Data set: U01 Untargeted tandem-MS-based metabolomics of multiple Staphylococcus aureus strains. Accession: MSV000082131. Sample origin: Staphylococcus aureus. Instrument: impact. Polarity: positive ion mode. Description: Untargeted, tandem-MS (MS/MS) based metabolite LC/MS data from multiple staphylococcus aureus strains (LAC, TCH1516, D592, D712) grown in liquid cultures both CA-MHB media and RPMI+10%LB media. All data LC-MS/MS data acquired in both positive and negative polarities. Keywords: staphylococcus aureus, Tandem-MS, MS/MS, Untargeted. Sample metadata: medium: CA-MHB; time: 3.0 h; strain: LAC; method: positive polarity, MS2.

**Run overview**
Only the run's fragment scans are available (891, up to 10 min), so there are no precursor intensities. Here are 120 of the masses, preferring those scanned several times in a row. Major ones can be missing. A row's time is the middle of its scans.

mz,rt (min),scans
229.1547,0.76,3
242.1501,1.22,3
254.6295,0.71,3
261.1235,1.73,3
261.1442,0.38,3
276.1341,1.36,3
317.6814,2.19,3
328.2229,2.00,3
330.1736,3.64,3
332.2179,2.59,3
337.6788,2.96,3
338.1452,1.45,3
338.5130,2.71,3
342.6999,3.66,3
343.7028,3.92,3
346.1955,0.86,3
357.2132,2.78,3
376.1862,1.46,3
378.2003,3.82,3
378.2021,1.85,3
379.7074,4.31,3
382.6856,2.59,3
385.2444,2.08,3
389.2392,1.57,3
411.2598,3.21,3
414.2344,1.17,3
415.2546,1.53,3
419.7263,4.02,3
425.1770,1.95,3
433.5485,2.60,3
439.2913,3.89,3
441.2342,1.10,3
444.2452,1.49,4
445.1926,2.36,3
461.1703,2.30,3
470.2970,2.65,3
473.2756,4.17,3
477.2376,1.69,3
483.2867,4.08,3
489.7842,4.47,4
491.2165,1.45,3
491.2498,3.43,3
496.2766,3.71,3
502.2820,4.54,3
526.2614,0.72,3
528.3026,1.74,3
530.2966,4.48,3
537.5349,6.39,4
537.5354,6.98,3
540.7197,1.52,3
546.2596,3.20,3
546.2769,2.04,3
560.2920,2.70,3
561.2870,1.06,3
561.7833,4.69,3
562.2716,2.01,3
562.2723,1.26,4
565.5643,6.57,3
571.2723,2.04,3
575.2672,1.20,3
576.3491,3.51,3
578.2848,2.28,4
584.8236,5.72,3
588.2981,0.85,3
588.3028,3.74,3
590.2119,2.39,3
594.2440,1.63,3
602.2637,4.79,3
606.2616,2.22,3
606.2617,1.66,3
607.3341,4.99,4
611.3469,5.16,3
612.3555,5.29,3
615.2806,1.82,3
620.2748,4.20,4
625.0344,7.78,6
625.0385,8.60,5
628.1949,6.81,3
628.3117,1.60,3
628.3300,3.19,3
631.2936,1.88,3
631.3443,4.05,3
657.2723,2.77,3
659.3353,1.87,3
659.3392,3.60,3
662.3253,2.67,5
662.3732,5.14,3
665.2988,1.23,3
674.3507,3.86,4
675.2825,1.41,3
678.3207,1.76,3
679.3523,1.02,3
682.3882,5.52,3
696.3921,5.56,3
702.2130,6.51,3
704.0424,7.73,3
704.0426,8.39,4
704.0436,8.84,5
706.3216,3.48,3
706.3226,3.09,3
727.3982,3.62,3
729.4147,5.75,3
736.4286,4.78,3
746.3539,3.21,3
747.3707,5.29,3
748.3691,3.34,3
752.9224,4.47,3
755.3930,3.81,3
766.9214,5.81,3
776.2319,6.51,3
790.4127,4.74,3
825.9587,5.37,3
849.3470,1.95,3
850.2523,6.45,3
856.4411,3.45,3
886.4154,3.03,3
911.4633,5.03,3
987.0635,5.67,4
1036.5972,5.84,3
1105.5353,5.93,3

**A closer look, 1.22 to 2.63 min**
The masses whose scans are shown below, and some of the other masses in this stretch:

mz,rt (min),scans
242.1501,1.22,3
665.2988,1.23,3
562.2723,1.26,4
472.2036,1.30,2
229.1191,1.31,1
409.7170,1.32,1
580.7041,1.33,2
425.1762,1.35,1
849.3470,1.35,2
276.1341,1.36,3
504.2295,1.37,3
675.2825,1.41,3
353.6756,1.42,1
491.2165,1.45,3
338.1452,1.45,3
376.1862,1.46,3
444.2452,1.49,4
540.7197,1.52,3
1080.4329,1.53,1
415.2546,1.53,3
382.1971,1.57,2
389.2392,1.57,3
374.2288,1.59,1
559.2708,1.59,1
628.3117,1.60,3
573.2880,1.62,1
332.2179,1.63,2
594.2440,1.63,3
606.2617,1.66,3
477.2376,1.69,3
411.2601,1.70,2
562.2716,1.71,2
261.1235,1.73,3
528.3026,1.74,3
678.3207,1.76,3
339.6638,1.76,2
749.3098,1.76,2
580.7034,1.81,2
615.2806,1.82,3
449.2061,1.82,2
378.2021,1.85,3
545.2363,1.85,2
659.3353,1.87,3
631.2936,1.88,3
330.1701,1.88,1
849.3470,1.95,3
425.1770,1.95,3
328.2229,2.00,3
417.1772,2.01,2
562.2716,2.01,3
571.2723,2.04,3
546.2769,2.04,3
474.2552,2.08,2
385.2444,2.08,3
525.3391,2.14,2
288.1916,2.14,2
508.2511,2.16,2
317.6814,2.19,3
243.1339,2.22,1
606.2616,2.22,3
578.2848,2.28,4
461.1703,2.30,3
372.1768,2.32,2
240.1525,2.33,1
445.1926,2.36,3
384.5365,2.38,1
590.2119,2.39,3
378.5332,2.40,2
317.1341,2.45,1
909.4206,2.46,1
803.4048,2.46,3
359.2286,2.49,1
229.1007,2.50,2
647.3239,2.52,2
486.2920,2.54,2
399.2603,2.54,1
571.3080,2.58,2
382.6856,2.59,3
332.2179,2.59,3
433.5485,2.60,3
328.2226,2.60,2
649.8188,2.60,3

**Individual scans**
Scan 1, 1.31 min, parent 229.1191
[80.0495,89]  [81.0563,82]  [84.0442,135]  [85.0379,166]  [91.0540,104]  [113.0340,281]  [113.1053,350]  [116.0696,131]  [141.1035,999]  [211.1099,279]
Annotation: The ion is C10H17N2O4+. This scan alone may not settle the call.

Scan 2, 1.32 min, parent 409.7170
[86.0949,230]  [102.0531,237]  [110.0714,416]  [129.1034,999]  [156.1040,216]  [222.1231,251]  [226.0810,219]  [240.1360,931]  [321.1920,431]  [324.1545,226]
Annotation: Low-mass fragments fit 102.0531 C4H8NO2+, 86.0949 C5H12N+. Commonly read as 86.0949 (leucine or isoleucine immonium), though other structures fit.

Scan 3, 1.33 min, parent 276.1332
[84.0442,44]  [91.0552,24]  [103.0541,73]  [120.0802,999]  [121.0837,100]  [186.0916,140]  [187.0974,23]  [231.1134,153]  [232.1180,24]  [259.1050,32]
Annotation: Tentatively Cyclo(S-Phe-S-Gln), NC(=O)CCC1NC(=O)C(Cc2ccccc2)NC1=O or a related isomer (C14H17N3O3, [M+H]+). (p = 0.66). Likely class: Carboxylic acids and derivatives.
Peaks:
- 231.1134: C13H15N2O2+ (loss of CH3NO)
- 186.0916: C12H12NO+ (loss of C2H6N2O2)
- 120.0802: C8H10N+
- 103.0541: C8H7+
- 84.0442: C4H6NO+

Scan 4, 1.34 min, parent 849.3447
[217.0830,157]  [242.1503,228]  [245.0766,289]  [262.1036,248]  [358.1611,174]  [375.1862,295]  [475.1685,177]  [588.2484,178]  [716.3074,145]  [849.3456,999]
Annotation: Tentative composition C33H53N8O18+. (p = 0.67)

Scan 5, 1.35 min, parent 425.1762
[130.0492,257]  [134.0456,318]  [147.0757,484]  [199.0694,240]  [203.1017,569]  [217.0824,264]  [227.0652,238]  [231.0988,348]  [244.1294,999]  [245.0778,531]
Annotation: Low-mass fragments fit 130.0492 C5H8NO3+.

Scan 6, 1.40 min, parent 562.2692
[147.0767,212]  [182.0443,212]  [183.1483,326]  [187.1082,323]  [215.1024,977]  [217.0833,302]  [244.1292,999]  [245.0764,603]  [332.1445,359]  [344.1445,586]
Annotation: Tentative composition C23H40N5O11+. This scan alone may not settle the call. (p = 0.71).
Peaks:
- 344.1445: C14H22N3O7+
- 332.1445: C13H22N3O7+
- 245.0764: C9H13N2O6+
- 215.1024: C9H15N2O4+
- 187.1082: C8H15N2O3+
- 183.1483: C10H19N2O+
- 147.0767: C5H11N2O3+

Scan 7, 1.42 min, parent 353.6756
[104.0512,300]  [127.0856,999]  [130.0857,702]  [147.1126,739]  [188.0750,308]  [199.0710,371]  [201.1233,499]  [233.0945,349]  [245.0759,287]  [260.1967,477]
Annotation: No annotation.

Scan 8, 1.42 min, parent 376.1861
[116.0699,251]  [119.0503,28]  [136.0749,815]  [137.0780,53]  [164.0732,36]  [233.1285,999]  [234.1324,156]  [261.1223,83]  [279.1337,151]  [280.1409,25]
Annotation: Tentatively Pro-Tyr-Pro, O=C(NC(Cc1ccc(O)cc1)C(=O)N1CCCC1C(=O)O)C1CCCN1 or a related isomer (C19H25N3O5, [M+H]+). (p = 0.64). Likely class: Polypeptides.
Peaks:
- 279.1337: C14H19N2O4+ (loss of C5H7NO)
- 261.1223: C14H17N2O3+
- 233.1285: C13H17N2O2+
- 136.0749: C8H10NO+
- 116.0699: C5H10NO2+

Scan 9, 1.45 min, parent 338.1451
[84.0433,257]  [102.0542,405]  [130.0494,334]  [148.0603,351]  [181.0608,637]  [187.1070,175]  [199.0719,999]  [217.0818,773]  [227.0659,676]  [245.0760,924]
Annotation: Low-mass fragments fit 130.0494 C5H8NO3+, 102.0542 C4H8NO2+.

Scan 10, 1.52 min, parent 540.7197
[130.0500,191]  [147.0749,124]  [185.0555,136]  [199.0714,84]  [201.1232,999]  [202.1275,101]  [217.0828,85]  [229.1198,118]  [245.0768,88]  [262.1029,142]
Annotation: Low-mass fragments fit 147.0749 C5H11N2O3+.

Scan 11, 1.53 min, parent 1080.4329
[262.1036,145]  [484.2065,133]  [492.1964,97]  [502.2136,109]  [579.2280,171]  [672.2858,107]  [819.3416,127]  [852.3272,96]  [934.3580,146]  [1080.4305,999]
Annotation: Not annotated.

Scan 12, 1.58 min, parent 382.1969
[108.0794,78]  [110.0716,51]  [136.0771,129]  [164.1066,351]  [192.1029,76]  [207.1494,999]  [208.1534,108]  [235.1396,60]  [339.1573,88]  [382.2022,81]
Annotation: Tentative composition C18H28N3O6+. (p = 0.69).
Peaks:
- 207.1494: C12H19N2O+
- 164.1066: C10H14NO+
- 110.0716: C5H8N3+
- 108.0794: C7H10N+

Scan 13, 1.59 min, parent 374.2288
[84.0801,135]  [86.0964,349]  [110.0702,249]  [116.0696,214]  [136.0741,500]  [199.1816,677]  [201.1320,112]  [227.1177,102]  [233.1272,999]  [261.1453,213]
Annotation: Tentative composition C17H32N3O6+. This scan alone may not settle the call.

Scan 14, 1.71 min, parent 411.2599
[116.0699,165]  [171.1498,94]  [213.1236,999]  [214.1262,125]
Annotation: Likely CC(C)C(N)C(=O)NC(C(=O)N1CCCC1C(=O)N1CCCC1C(=O)O)C(C)C or a close isomer (C20H34N4O5, [M+H]+). (p = 0.78). Likely class: Polypeptides.
Peaks:
- 213.1236: C10H17N2O3+
- 171.1498: C9H19N2O+
- 116.0699: C5H10NO2+

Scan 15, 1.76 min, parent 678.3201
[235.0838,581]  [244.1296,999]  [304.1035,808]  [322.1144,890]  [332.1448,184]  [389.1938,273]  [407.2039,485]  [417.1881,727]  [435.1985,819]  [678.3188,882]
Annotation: Tentative composition C29H44N9O10+. (p = 0.61)

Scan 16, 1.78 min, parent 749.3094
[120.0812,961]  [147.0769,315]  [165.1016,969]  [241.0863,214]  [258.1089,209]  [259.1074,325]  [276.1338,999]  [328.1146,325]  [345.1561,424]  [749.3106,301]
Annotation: Tentative composition C32H45N8O13+. (p = 0.59).
Peaks:
- 749.3106: precursor
- 276.1338: C14H18N3O3+
- 165.1016: C9H13N2O+
- 147.0769: C5H11N2O3+
- 120.0812: C8H10N+
Chance of each structure for C32H44N8O13 [M+H]+:
- 0.12 C=C(NC(=O)C(CCC(N)=O)NC(=O)C(N)Cc1ccccc1)C(=O)NC(CCC(=O)O)C(=O)NC(CCC(=O)O)C(=O)NC(CCC(N)=O)C(=O)O (in silico)
- 0.88 not listed

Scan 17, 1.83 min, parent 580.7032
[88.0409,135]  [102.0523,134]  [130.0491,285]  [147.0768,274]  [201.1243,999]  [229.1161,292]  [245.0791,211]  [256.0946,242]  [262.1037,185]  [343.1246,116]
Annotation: Low-mass fragments fit 130.0491 C5H8NO3+.

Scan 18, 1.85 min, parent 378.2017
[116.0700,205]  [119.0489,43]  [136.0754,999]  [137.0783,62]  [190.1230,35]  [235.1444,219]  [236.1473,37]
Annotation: Likely Tyr-Val-Pro, CC(C)C(NC(=O)C(N)Cc1ccc(O)cc1)C(=O)N1CCCC1C(=O)O or a close isomer (C19H27N3O5, [M+H]+). (p = 0.79). Likely class: Carboxylic acids and derivatives.
Peaks:
- 235.1444: C13H19N2O2+
- 136.0754: C8H10NO+
- 119.0489: C8H7O+
- 116.0700: C5H10NO2+

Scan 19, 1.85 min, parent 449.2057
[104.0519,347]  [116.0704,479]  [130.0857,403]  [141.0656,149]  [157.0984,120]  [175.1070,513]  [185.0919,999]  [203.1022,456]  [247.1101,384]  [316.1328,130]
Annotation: Tentatively CSCCC(NC(=O)C(NC(=O)C(N)C(C)O)C(C)O)C(=O)N1CCCC1C(=O)O or a related isomer (C18H32N4O7S, [M+H]+). (p = 0.60). Likely class: Carboxylic acids and derivatives.
Peaks:
- 316.1328: C13H22N3O4S+
- 247.1101: C10H19N2O3S+
- 203.1022: C8H15N2O4+
- 185.0919: C8H13N2O3+
- 175.1070: C7H15N2O3+
- 141.0656: C6H9N2O2+
- 130.0857: C6H12NO2+
- 116.0704: C5H10NO2+
- 104.0519: C4H10NS+

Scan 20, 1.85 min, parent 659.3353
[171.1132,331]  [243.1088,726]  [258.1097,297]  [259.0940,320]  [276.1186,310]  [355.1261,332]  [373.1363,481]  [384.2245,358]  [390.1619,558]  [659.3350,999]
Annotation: Ion C27H47N8O11+, likely [M+H]+ of C27H46N8O11; structure open. (p = 0.89).
Peaks:
- 659.3350: precursor
- 373.1363: C14H21N4O8+
- 171.1132: C8H15N2O2+
Chance of each structure for C27H46N8O11 [M+H]+:
- 0.16 CCC(C)C(N)C(=O)NCC(=O)NC(C(=O)NC(CC(N)=O)C(=O)NC(CCC(N)=O)C(=O)NC(CCC(=O)O)C(=O)O)C(C)C (in silico)
- 0.84 not listed

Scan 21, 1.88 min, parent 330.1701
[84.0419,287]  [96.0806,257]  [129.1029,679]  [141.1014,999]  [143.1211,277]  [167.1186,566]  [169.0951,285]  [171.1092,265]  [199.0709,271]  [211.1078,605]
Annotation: Low-mass fragments fit 129.1029 C6H13N2O+, 96.0806 C6H10N+.

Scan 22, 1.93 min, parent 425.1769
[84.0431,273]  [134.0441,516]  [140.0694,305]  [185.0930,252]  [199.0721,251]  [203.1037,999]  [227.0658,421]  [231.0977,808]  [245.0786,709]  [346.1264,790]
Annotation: Unknown.

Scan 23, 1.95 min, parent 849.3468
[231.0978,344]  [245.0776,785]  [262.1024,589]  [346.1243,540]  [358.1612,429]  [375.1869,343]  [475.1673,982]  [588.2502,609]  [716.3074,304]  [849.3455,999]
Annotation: Tentative composition C33H53N8O18+. (p = 0.67)

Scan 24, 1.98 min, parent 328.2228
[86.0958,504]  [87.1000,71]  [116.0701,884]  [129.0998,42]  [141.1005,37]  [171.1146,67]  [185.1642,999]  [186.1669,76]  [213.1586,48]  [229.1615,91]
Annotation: Ion C16H30N3O4+, likely [M+H]+ of C16H29N3O4; structure open. (p = 0.96). Likely class: Carboxylic acids and derivatives.
Peaks:
- 213.1586: C11H21N2O2+
- 185.1642: C10H21N2O+
- 171.1146: C13H15+
- 116.0701: C5H10NO2+
- 86.0958: C5H12N+
Chance of each structure for C16H29N3O4 [M+H]+:
- 0.25 Val-Leu-Pro, CC(C)CC(NC(=O)C(N)C(C)C)C(=O)N1CCCC1C(=O)O
- 0.10 Val-Ile-Pro, CCC(C)C(NC(=O)C(N)C(C)C)C(=O)N1CCCC1C(=O)O
- 0.65 not listed

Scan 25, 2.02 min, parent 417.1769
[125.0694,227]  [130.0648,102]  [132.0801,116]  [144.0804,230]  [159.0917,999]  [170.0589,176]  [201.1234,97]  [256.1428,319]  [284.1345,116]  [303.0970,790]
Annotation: Likely O=C(O)CC(NC(=O)C(Cc1c[nH]c2ccccc12)NC(=O)C1CCCN1)C(=O)O or a close isomer (C20H24N4O6, [M+H]+). (p = 0.74).
Peaks:
- 303.0970: C15H15N2O5+
- 256.1428: C15H18N3O+
- 201.1234: C9H17N2O3+
- 170.0589: C11H8NO+
- 159.0917: C10H11N2+
- 144.0804: C10H10N+
- 132.0801: C9H10N+
- 130.0648: C9H8N+
- 125.0694: C6H9N2O+

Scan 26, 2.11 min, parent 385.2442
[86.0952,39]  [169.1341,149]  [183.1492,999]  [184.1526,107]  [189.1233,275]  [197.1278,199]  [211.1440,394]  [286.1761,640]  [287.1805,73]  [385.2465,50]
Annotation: Ion C18H33N4O5+, likely [M+H]+ of C18H32N4O5; structure open. (p = 1.00). Likely class: Polypeptides.
Peaks:
- 385.2465: precursor
- 211.1440: C11H19N2O2+
- 197.1278: C10H17N2O2+
- 189.1233: C8H17N2O3+
- 183.1492: C10H19N2O+
- 169.1341: C9H17N2O+
Chance of each structure for C18H32N4O5 [M+H]+:
- 0.17 CC(C)CC(NC(=O)C1CCCN1C(=O)C(N)C(C)C)C(=O)NCC(=O)O (in silico)
- 0.05 CCC(C)C(NC(=O)C1CCCN1C(=O)C(N)C(C)C)C(=O)NCC(=O)O (in silico)
- 0.78 not listed

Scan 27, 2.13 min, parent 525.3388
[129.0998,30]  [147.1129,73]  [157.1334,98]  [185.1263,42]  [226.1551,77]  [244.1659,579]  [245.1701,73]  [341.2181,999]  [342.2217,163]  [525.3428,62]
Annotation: Ion C25H45N6O6+, likely [M+H]+ of C25H44N6O6; structure open. (p = 0.97). Likely class: Polypeptides.
Peaks:
- 525.3428: precursor
- 341.2181: C16H29N4O4+
- 157.1334: C8H17N2O+
- 147.1129: C6H15N2O2+
Chance of each structure for C25H44N6O6 [M+H]+:
- 0.15 CCC(C)C(NC(=O)C(C)N)C(=O)N1CCCC1C(=O)N1CCCC1C(=O)NC(CCCCN)C(=O)O (in silico)
- 0.09 CC(C)CC(NC(=O)C(C)N)C(=O)N1CCCC1C(=O)N1CCCC1C(=O)NC(CCCCN)C(=O)O (in silico)
- 0.76 not listed

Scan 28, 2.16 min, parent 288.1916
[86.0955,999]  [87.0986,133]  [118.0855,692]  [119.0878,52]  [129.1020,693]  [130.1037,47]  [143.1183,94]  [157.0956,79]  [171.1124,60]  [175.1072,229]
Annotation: Ion C13H26N3O4+, likely [M+H]+ of C13H25N3O4; structure open. (p = 0.98).
Peaks:
- 175.1072: C7H15N2O3+
- 171.1124: C8H15N2O2+
- 157.0956: C7H13N2O2+
- 143.1183: C7H15N2O+
- 129.1020: C6H13N2O+
- 118.0855: C5H12NO2+
- 86.0955: C5H12N+
Chance of each structure for C13H25N3O4 [M+H]+:
- 0.10 Gly-Val-Leu, CC(C)CC(NC(=O)C(NC(=O)CN)C(C)C)C(=O)O
- 0.08 Gly-Leu-Val, CC(C)CC(NC(=O)CN)C(=O)NC(C(=O)O)C(C)C
- 0.07 Leu-Gly-Val, CC(C)CC(N)C(=O)NCC(=O)NC(C(=O)O)C(C)C
- 0.06 Gly-Ile-Val, CCC(C)C(NC(=O)CN)C(=O)NC(C(=O)O)C(C)C
- 0.05 Gly-Val-Ile, CCC(C)C(NC(=O)C(NC(=O)CN)C(C)C)C(=O)O
- 0.64 not listed

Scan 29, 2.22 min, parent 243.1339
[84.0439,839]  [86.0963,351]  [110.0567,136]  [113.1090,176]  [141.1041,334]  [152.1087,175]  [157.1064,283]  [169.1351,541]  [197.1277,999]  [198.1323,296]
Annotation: Ion C11H19N2O4+, likely [M+H]+ of C11H18N2O4; structure open. (p = 0.93). Likely class: Carboxylic acids and derivatives.
Peaks:
- 197.1277: C10H17N2O2+ (loss of CH2O2)
- 86.0963: C5H12N+
- 84.0439: C4H6NO+
Chance of each structure for C11H18N2O4 [M+H]+:
- 0.29 Pyroglutamylleucine, CC(C)CC(NC(=O)C1CCC(=O)N1)C(=O)O
- 0.03 PyroglutamylIsoleucine, CCC(C)C(NC(=O)C1CCC(=O)N1)C(=O)O
- 0.68 not listed

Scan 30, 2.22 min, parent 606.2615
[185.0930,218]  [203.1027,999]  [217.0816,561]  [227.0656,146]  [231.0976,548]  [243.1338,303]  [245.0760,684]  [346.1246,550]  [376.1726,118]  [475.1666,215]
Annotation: Ion C24H40N5O13+, likely [M+H]+ of C24H39N5O13; structure open. (p = 0.99). Likely class: Carboxylic acids and derivatives.
Peaks:
- 346.1246: C13H20N3O8+
- 245.0760: C9H13N2O6+
- 243.1338: C11H19N2O4+
- 231.0976: C9H15N2O5+
- 227.0656: C9H11N2O5+
- 217.0816: C8H13N2O5+
- 203.1027: C8H15N2O4+
Chance of each structure for C24H39N5O13 [M+H]+:
- 0.06 CCC(C)C(NC(=O)C(CCC(=O)O)NC(=O)C(CC(=O)O)NC(=O)C(CCC(=O)O)NC(=O)C(N)C(C)O)C(=O)O (in silico)
- 0.04 CC(C)CC(NC(=O)C(CCC(=O)O)NC(=O)C(CC(=O)O)NC(=O)C(CCC(=O)O)NC(=O)C(N)C(C)O)C(=O)O (in silico)
- 0.90 not listed

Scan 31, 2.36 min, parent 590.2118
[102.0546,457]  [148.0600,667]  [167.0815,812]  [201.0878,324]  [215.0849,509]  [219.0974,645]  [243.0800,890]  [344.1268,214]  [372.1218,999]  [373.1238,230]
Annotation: Ion C23H36N5O11S+, likely [M+H]+ of C23H35N5O11S; structure open. (p = 0.98). Likely class: Polypeptides.
Peaks:
- 219.0974: C8H15N2O5+
- 167.0815: C8H11N2O2+
- 102.0546: C4H8NO2+
Chance of each structure for C23H35N5O11S [M+H]+:
- 0.23 CSCCC(NC(=O)C1CCC(=O)N1)C(=O)NC(CCC(=O)O)C(=O)NC(C)C(=O)NC(CCC(=O)O)C(=O)O (in silico)
- 0.77 not listed

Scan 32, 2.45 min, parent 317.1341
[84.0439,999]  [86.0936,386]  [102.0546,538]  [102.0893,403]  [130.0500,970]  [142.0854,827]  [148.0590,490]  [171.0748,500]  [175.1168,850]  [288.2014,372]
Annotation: Ion C13H21N2O7+, likely [M+H]+ of C13H20N2O7; structure open. (p = 0.93). Likely class: Carboxylic acids and derivatives.
Peaks:
- 171.0748: C7H11N2O3+
- 148.0590: C5H10NO4+
- 142.0854: C7H12NO2+
- 130.0500: C5H8NO3+
- 102.0546: C4H8NO2+
- 84.0439: C4H6NO+

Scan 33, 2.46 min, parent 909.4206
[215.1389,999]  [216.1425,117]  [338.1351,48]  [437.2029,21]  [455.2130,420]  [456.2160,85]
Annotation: The ion is C40H61N8O16+. (p = 0.97).
Peaks:
- 215.1389: C10H19N2O3+
Chance of each structure for C20H30N4O8 [2M+H]+:
- 0.21 CC(C)C(NC(=O)C1CCCN1C(=O)C(CCC(=O)O)NC(=O)C1CCC(=O)N1)C(=O)O (in silico)
- 0.79 not listed

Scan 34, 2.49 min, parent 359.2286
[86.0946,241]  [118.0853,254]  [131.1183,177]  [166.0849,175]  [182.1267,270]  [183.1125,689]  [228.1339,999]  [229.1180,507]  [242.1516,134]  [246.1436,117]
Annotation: Ion C16H31N4O5+, likely [M+H]+ of C16H30N4O5; structure open. (p = 0.95). Likely class: Carboxylic acids and derivatives.
Peaks:
- 246.1436: C10H20N3O4+
- 229.1180: C10H17N2O4+
- 228.1339: C10H18N3O3+
- 183.1125: C9H15N2O2+
- 182.1267: C9H16N3O+
- 166.0849: C9H12NO2+
- 131.1183: C6H15N2O+
- 118.0853: C5H12NO2+
Chance of each structure for C16H30N4O5 [M+H]+:
- 0.18 Ile-Gln-Val, CCC(C)C(N)C(=O)NC(CCC(N)=O)C(=O)NC(C(=O)O)C(C)C
- 0.09 Leu-Gln-Val, CC(C)CC(N)C(=O)NC(CCC(N)=O)C(=O)NC(C(=O)O)C(C)C
- 0.73 not listed

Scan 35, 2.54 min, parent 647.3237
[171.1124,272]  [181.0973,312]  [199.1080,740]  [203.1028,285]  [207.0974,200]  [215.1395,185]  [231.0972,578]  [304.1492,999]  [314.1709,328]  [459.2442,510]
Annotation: Ion C27H47N6O12+, likely [M+H]+ of C27H46N6O12; structure open. (p = 0.97). Likely class: Polypeptides.
Peaks:
- 304.1492: C12H22N3O6+
- 215.1395: C10H19N2O3+
- 199.1080: C9H15N2O3+
- 181.0973: C9H13N2O2+
- 171.1124: C8H15N2O2+

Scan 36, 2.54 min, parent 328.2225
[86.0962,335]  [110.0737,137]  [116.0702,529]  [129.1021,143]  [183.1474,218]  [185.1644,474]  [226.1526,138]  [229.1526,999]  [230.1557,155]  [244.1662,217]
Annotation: Ion C16H30N3O4+, likely [M+H]+ of C16H29N3O4; structure open. (p = 0.95).
Peaks:
- 229.1526: C11H21N2O3+ (loss of C5H9NO)
- 226.1526: C11H20N3O2+
- 185.1644: C10H21N2O+
- 183.1474: C10H19N2O+
- 129.1021: C6H13N2O+
- 116.0702: C5H10NO2+
- 86.0962: C5H12N+
Chance of each structure for C16H29N3O4 [M+H]+:
- 0.06 Val-Leu-Pro, CC(C)CC(NC(=O)C(N)C(C)C)C(=O)N1CCCC1C(=O)O
- 0.04 Diprotin B, CC(C)CC(NC(=O)C1CCCN1C(=O)C(N)C(C)C)C(=O)O
- 0.04 Val-Ile-Pro, CCC(C)C(NC(=O)C(N)C(C)C)C(=O)N1CCCC1C(=O)O
- 0.86 not listed

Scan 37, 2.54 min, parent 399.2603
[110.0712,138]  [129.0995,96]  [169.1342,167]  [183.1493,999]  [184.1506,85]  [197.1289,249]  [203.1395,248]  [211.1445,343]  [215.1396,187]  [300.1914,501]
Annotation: Ion C19H35N4O5+, likely [M+H]+ of C19H34N4O5; structure open. (p = 0.98). Likely class: Polypeptides.
Peaks:
- 300.1914: C14H26N3O4+ (loss of C5H9NO)
- 215.1396: C10H19N2O3+
- 211.1445: C11H19N2O2+
- 203.1395: C9H19N2O3+
- 197.1289: C10H17N2O2+
- 183.1493: C10H19N2O+
- 110.0712: C5H8N3+

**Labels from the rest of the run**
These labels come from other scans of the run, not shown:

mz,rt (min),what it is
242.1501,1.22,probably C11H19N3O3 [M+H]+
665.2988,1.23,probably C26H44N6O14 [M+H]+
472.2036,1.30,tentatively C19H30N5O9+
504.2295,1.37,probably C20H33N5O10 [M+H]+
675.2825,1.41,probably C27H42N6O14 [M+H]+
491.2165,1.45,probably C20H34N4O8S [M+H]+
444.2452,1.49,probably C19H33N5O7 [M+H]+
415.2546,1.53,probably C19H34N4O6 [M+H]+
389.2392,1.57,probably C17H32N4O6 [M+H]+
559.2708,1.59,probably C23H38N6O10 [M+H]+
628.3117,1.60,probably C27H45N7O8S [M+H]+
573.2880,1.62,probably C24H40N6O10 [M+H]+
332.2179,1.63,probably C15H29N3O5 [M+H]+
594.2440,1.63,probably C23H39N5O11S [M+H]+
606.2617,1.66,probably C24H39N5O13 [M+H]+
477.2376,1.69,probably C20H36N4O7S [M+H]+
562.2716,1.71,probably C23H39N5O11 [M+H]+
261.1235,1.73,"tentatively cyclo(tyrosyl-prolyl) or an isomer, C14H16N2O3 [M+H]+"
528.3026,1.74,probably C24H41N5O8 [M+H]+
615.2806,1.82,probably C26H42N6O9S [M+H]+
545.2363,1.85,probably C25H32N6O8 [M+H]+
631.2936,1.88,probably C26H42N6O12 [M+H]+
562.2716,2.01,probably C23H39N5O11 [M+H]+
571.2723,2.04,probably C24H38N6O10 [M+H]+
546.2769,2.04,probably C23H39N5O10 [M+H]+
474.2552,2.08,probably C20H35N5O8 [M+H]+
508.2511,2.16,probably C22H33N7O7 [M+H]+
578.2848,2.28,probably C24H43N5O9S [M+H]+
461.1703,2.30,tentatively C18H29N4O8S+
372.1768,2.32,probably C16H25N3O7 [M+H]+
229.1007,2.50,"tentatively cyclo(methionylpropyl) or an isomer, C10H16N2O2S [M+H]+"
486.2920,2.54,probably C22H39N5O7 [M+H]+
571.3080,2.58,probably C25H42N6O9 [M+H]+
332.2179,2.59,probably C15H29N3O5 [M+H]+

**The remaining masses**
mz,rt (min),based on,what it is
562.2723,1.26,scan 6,tentatively C23H40N5O11+
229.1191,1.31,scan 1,probably C10H17N2O4+
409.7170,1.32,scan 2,not assigned
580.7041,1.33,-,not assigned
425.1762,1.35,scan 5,not assigned
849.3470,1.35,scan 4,tentatively C33H53N8O18+
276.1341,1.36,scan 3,"tentatively Cyclo(S-Phe-S-Gln) or an isomer, C14H17N3O3 [M+H]+"
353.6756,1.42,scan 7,not assigned
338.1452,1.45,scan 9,not assigned
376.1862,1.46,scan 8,"tentatively Pro-Tyr-Pro or an isomer, C19H25N3O5 [M+H]+"
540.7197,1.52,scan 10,not assigned
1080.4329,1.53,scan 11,not assigned
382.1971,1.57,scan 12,tentatively C18H28N3O6+
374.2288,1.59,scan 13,tentatively C17H32N3O6+
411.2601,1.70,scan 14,"likely CC(C)C(N)C(=O)NC(C(=O)N1CCCC1C(=O)N1CCCC1C(=O)O)C(C)C or an isomer, C20H34N4O5 [M+H]+"
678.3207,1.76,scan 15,tentatively C29H44N9O10+
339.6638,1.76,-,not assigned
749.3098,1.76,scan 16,tentatively C32H45N8O13+
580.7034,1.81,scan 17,not assigned
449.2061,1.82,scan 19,"tentatively CSCCC(NC(=O)C(NC(=O)C(N)C(C)O)C(C)O)C(=O)N1CCCC1C(=O)O or an isomer, C18H32N4O7S [M+H]+"
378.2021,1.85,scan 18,"likely Tyr-Val-Pro or an isomer, C19H27N3O5 [M+H]+"
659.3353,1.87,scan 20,probably C27H46N8O11 [M+H]+
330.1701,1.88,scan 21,not assigned
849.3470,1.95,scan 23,tentatively C33H53N8O18+
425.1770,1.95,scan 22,not assigned
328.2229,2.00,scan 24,probably C16H29N3O4 [M+H]+
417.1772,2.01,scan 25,"likely O=C(O)CC(NC(=O)C(Cc1c[nH]c2ccccc12)NC(=O)C1CCCN1)C(=O)O or an isomer, C20H24N4O6 [M+H]+"
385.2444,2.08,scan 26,probably C18H32N4O5 [M+H]+
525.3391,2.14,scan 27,probably C25H44N6O6 [M+H]+
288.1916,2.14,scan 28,probably C13H25N3O4 [M+H]+
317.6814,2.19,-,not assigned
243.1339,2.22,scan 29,probably C11H18N2O4 [M+H]+
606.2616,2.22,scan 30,probably C24H39N5O13 [M+H]+
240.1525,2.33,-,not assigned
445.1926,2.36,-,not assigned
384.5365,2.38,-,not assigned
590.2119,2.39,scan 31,probably C23H35N5O11S [M+H]+
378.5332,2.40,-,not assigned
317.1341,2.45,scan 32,probably C13H20N2O7 [M+H]+
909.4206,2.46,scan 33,C40H61N8O16+
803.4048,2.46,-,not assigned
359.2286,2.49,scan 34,probably C16H30N4O5 [M+H]+
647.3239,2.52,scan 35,probably C27H46N6O12 [M+H]+
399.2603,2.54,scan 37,probably C19H34N4O5 [M+H]+
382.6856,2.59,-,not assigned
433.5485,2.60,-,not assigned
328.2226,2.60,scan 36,probably C16H29N3O4 [M+H]+
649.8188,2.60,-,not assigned